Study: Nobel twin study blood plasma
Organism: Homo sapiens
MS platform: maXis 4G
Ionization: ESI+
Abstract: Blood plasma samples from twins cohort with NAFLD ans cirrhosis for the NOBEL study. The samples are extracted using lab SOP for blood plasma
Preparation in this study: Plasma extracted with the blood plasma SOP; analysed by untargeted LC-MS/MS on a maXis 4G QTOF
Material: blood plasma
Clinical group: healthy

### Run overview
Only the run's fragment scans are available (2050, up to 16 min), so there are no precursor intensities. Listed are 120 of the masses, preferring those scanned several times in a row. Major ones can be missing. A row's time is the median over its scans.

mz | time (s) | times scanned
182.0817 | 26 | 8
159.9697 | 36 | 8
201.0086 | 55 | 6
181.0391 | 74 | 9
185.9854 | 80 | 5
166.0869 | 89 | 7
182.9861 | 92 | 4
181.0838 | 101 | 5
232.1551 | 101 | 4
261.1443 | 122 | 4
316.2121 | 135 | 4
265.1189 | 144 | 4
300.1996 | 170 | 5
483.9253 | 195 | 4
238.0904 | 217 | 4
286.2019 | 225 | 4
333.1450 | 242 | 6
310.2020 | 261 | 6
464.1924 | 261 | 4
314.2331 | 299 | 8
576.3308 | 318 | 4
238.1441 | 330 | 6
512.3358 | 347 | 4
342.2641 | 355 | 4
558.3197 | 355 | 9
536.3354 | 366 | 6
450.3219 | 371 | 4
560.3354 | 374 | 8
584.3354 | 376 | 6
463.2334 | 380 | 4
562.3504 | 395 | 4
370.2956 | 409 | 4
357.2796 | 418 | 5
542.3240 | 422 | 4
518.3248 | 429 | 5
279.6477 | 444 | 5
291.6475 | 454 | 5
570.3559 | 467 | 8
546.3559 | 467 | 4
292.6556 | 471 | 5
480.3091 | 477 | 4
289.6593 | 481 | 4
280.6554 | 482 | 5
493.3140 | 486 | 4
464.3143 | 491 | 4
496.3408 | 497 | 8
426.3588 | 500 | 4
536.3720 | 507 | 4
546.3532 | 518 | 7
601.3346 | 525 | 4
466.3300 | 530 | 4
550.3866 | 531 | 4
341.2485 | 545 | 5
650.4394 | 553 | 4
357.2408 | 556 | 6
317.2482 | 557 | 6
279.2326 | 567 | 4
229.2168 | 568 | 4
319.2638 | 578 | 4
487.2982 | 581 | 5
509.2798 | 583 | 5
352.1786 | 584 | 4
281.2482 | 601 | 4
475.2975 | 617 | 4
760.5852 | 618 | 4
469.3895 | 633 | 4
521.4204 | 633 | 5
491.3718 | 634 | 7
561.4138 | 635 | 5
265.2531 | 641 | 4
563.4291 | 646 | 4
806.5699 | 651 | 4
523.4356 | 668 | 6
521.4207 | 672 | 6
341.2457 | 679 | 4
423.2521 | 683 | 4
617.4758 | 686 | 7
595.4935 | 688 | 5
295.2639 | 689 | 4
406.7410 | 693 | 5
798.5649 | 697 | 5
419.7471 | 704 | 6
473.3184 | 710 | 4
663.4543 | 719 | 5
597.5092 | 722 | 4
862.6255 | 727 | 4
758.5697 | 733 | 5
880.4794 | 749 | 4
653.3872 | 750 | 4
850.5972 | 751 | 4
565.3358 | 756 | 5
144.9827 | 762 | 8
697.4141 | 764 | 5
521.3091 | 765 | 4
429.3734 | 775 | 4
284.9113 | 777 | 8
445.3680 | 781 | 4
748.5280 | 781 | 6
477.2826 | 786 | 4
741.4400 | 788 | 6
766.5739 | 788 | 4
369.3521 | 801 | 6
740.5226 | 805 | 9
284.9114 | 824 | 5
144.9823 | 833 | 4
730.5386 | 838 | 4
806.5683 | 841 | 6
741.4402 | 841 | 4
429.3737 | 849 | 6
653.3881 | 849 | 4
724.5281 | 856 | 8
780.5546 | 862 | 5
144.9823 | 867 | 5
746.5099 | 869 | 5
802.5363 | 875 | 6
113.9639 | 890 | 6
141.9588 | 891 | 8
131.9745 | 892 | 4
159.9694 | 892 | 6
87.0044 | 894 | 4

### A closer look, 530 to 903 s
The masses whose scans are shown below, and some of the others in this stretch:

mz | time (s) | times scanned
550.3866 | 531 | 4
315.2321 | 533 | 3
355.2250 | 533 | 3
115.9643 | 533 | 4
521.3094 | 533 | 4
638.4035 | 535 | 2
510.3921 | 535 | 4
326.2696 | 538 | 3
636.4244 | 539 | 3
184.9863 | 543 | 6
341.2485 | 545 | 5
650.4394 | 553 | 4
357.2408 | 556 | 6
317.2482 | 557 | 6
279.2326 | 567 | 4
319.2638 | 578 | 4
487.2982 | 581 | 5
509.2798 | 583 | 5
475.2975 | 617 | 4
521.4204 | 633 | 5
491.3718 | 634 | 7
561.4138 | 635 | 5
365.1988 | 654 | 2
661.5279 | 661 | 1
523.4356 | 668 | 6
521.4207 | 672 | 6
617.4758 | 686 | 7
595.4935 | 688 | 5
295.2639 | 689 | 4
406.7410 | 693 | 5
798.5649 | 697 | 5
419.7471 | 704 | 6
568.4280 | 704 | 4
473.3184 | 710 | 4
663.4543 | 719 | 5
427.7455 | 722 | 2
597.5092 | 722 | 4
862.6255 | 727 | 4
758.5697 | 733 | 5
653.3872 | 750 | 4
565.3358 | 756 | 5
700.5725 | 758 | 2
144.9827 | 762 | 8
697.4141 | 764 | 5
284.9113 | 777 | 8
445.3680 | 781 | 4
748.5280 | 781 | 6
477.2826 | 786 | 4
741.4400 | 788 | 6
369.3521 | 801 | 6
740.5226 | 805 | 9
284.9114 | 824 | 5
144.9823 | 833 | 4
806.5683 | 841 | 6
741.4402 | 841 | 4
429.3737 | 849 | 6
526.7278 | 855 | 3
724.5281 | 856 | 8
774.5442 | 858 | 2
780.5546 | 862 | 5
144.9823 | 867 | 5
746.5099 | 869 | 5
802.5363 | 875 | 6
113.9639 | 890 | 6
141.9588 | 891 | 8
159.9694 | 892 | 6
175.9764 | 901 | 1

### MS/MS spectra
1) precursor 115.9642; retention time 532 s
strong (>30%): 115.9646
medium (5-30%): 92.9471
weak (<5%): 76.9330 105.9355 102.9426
Reads as inorganic or metal-containing ion.

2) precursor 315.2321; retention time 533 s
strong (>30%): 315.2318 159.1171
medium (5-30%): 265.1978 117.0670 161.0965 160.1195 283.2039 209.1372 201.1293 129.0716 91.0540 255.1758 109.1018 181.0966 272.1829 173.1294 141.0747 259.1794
Best ion formula, uncertain: C21H31O2+.

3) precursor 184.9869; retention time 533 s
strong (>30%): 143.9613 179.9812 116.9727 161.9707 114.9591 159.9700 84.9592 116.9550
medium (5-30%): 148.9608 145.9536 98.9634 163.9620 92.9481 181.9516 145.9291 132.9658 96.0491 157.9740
Reads as inorganic or metal-containing ion.

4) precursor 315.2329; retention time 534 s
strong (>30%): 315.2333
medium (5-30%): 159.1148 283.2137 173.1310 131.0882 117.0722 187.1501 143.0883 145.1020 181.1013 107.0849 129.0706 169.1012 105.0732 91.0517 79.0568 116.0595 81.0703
Best ion formula, uncertain: C21H31O2+. Much of the strong signal is not assigned to this ion.

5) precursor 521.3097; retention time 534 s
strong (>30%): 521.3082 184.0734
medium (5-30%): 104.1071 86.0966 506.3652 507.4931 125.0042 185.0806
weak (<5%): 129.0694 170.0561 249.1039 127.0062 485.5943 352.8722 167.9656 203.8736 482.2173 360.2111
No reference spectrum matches. Formula: undetermined. Small ions: 170.0561 C6H8N3O3+, 104.1071 C5H14NO+, 86.0966 C5H12N+. Possible markers: 104.1071 (choline).

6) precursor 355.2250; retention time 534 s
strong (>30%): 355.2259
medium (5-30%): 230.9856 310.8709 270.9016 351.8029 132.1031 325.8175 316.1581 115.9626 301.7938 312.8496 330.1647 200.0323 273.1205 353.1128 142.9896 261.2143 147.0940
Best ion formula, uncertain: C21H32NaO3+. This scan alone may not settle the call. Much of the strong signal is not assigned to this ion.

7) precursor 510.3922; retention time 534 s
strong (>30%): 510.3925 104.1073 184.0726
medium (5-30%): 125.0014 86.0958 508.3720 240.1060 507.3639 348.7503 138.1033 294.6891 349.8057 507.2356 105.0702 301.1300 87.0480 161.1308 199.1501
Tentatively the lipid LPC O-18:0 (C26H56NO6P, [M+H]+).
Assigned peaks:
- m/z 86.0958 C5H12N+
- m/z 104.1073 C5H14NO+
- m/z 105.0702 C8H9+
- m/z 510.3925 C26H57NO6P+ precursor

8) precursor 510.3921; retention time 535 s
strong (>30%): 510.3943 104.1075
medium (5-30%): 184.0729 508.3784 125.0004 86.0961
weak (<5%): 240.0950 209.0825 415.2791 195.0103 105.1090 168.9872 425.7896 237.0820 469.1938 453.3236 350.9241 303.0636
Ion C26H57NO6P+, likely [M+H]+ of C26H56NO6P; structure open. Likely class: Glycerophospholipids.
Assigned peaks:
- m/z 86.0961 C5H12N+
- m/z 104.1075 C5H14NO+
- m/z 125.0004 C2H6O4P+
- m/z 184.0729 C5H15NO4P+
- m/z 510.3943 C26H57NO6P+ precursor

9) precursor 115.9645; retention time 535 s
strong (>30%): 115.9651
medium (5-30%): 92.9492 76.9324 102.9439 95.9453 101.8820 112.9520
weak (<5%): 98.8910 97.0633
Reads as inorganic or metal-containing ion.

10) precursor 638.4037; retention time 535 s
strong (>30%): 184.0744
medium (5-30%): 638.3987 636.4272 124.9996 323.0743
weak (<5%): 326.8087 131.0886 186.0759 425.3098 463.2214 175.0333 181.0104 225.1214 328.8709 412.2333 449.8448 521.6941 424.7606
Best ion formula, uncertain: C31H61NO10P+.
Assigned peaks:
- m/z 124.9996 C2H6O4P+
- m/z 184.0744 C5H15NO4P+
- m/z 186.0759 C8H12NO4+
- m/z 638.3987 C31H61NO10P+ precursor

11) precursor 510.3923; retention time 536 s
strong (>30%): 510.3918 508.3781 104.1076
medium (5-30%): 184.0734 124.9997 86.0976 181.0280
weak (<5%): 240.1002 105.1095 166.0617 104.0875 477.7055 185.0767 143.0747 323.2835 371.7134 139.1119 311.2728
Composition C26H57NO6P+; not identified further. Likely class: Glycerophospholipids.
Assigned peaks:
- m/z 86.0976 C5H12N+
- m/z 104.1076 C5H14NO+
- m/z 124.9997 C2H6O4P+
- m/z 184.0734 C5H15NO4P+
- m/z 240.1002 C8H19NO5P+
- m/z 510.3918 C26H57NO6P+ precursor

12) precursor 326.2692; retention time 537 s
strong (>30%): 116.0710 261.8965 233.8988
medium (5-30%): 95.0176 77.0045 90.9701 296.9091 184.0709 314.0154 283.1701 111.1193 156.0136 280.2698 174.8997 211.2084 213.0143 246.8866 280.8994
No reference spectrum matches. Formula: undetermined. Small ions: 116.0710 C5H10NO2+.

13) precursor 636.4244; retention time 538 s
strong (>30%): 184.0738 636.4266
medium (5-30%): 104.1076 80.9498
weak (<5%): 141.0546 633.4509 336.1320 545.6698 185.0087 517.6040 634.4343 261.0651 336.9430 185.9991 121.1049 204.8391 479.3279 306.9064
Best ion formula, uncertain: C32H63NO9P+. Likely class: Glycerophospholipids.
Assigned peaks:
- m/z 104.1076 C5H14NO+
- m/z 141.0546 C7H9O3+
- m/z 184.0738 C5H15NO4P+
- m/z 636.4266 C32H63NO9P+ precursor

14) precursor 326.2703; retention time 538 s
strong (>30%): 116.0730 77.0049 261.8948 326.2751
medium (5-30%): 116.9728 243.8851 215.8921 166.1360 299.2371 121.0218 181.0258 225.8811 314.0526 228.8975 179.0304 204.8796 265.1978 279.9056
Best ion formula, uncertain: C19H36NO3+. This scan alone may not settle the call. Much of the strong signal is not assigned to this ion.

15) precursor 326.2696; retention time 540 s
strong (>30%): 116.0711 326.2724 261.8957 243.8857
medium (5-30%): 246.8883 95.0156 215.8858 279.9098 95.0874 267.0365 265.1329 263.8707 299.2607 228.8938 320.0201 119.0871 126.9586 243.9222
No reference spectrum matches. Formula: undetermined. Small ions: 116.0711 C5H10NO2+.

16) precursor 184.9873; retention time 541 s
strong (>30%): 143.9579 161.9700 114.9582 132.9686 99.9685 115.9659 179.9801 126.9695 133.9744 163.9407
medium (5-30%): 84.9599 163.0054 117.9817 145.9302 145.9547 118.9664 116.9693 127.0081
Reads as inorganic or metal-containing ion.

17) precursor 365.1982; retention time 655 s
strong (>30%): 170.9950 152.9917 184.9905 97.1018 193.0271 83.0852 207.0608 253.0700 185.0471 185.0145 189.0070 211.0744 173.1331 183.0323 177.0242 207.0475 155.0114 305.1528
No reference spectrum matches. Formula: undetermined. Small ions: 173.1331 C13H17+, 97.1018 C7H13+, 83.0852 C6H11+.

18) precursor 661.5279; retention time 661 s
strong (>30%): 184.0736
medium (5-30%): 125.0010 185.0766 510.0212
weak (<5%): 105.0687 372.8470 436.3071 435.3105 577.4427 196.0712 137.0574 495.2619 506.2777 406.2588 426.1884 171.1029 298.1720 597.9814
Likely the lipid SM 31:1;O2 (C36H73N2O6P, [M+H]+).
Assigned peaks:
- m/z 125.0010 C2H6O4P+
- m/z 184.0736 C5H15NO4P+

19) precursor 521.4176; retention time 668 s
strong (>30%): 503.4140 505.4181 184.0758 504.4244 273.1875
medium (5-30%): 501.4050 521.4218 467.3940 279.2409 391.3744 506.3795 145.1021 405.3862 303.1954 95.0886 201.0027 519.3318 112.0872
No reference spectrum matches. Formula: undetermined. Small ions: 145.1021 C11H13+, 112.0872 C5H10N3+.

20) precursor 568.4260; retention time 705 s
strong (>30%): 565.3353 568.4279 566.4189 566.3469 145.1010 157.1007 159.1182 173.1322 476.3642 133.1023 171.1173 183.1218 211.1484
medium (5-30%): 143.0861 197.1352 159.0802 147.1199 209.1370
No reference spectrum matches. Formula: undetermined. Small ions: 173.1322 C13H17+, 171.1173 C13H15+, 145.1010 C11H13+, 143.0861 C11H11+.

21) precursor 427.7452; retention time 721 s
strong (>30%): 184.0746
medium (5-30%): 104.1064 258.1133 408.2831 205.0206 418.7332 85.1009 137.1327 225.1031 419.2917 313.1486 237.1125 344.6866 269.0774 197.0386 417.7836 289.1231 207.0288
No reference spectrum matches. Formula: undetermined. Small ions: 137.1327 C10H17+, 85.1009 C6H13+.

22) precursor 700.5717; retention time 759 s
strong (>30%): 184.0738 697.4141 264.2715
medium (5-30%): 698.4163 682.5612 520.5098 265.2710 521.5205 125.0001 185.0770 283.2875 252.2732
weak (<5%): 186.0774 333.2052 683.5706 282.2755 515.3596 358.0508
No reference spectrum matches. Formula: undetermined. Neutral losses: H2O to 682.5612, C6H12O6 to 520.5098.

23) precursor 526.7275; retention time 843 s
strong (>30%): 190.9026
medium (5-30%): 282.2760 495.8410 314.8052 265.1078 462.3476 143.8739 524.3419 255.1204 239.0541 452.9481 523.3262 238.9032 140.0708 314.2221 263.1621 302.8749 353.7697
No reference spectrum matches. Formula: undetermined. Small ions: 140.0708 C7H10NO2+.

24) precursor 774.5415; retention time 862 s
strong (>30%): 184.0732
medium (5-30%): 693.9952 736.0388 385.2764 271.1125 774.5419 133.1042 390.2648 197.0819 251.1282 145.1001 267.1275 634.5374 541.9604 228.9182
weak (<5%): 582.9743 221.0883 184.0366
Best ion formula, uncertain: C45H77NO7P+. This scan alone may not settle the call.
Assigned peaks:
- m/z 184.0366 C4H11NO5P+
- m/z 184.0732 C5H15NO4P+
- m/z 197.0819 C10H13O4+
- m/z 251.1282 C14H19O4+
- m/z 271.1125 C20H15O+
- m/z 385.2764 C28H35N+•
- m/z 390.2648 C23H36NO4+
- m/z 774.5419 C45H77NO7P+ precursor

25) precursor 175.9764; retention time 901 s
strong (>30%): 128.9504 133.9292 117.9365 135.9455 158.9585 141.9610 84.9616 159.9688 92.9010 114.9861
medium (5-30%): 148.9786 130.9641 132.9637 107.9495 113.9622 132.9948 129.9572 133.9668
Reads as inorganic or metal-containing ion.

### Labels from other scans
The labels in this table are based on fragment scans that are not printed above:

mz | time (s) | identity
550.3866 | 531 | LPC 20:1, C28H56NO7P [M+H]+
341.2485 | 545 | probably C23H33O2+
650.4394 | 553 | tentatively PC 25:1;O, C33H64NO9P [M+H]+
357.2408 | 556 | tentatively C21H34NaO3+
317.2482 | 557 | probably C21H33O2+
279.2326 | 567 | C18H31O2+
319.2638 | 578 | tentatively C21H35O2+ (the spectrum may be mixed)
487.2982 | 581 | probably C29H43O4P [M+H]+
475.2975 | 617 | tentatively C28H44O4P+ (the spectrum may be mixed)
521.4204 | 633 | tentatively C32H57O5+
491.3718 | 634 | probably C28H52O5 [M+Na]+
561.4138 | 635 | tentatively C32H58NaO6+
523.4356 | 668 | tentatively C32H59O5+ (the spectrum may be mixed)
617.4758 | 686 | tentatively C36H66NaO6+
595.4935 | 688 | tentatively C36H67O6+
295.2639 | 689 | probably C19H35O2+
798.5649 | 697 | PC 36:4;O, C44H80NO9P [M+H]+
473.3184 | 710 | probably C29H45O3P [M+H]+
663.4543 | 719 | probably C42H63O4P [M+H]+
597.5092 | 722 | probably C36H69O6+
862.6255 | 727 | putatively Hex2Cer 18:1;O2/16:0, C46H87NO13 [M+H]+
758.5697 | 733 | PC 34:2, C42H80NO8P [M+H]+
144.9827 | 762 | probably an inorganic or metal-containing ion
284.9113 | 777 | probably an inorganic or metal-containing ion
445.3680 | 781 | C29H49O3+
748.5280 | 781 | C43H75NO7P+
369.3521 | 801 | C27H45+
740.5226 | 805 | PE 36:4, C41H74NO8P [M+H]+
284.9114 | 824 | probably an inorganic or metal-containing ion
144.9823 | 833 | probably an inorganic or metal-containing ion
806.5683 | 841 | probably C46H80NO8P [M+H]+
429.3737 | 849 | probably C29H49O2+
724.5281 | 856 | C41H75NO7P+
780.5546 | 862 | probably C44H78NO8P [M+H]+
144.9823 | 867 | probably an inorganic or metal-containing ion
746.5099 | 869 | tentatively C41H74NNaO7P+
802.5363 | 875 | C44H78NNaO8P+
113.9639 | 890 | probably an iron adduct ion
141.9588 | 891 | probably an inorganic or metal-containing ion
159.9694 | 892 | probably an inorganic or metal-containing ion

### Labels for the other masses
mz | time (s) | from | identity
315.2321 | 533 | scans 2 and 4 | tentatively C21H31O2+
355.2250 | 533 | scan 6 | tentatively C21H32NaO3+ (the spectrum may be mixed)
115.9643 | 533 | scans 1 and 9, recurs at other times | probably an inorganic or metal-containing ion (perhaps background, or a peak's tail)
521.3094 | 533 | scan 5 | unknown
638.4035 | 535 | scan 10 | tentatively C31H61NO10P+
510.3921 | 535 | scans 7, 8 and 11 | tentatively LPC O-18:0, C26H56NO6P [M+H]+
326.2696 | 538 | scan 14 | tentatively C19H36NO3+ (the spectrum may be mixed)
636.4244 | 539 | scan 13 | tentatively C32H63NO9P+
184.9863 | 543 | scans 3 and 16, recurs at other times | probably an inorganic or metal-containing ion (perhaps background, or a peak's tail)
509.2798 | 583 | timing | probably [M+Na]+ of the molecule that gives 487.2982 (C29H43O4P)
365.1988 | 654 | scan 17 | unknown
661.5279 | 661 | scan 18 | likely SM 31:1;O2, C36H73N2O6P [M+H]+
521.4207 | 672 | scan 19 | unknown
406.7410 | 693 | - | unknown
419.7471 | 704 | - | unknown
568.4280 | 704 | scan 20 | unknown
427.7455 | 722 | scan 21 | unknown
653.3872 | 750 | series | likely a PEG-type polymer or detergent, one of a series with steps of C2H4O
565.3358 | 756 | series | likely a PEG-type polymer or detergent, one of a series with steps of C2H4O
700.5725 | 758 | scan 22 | unknown
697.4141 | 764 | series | likely a PEG-type polymer or detergent, one of a series with steps of C2H4O
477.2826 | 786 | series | likely a PEG-type polymer or detergent, one of a series with steps of C2H4O
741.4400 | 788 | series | likely a PEG-type polymer or detergent, one of a series with steps of C2H4O
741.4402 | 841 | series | likely a PEG-type polymer or detergent, one of a series with steps of C2H4O
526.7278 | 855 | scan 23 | unknown
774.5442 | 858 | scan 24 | tentatively C45H77NO7P+
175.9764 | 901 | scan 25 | probably an inorganic or metal-containing ion

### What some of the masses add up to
- At 581 s, 2 masses probably come from one molecule, C29H43O4P: 487.2982 [M+H]+ and 509.2798 [M+Na]+.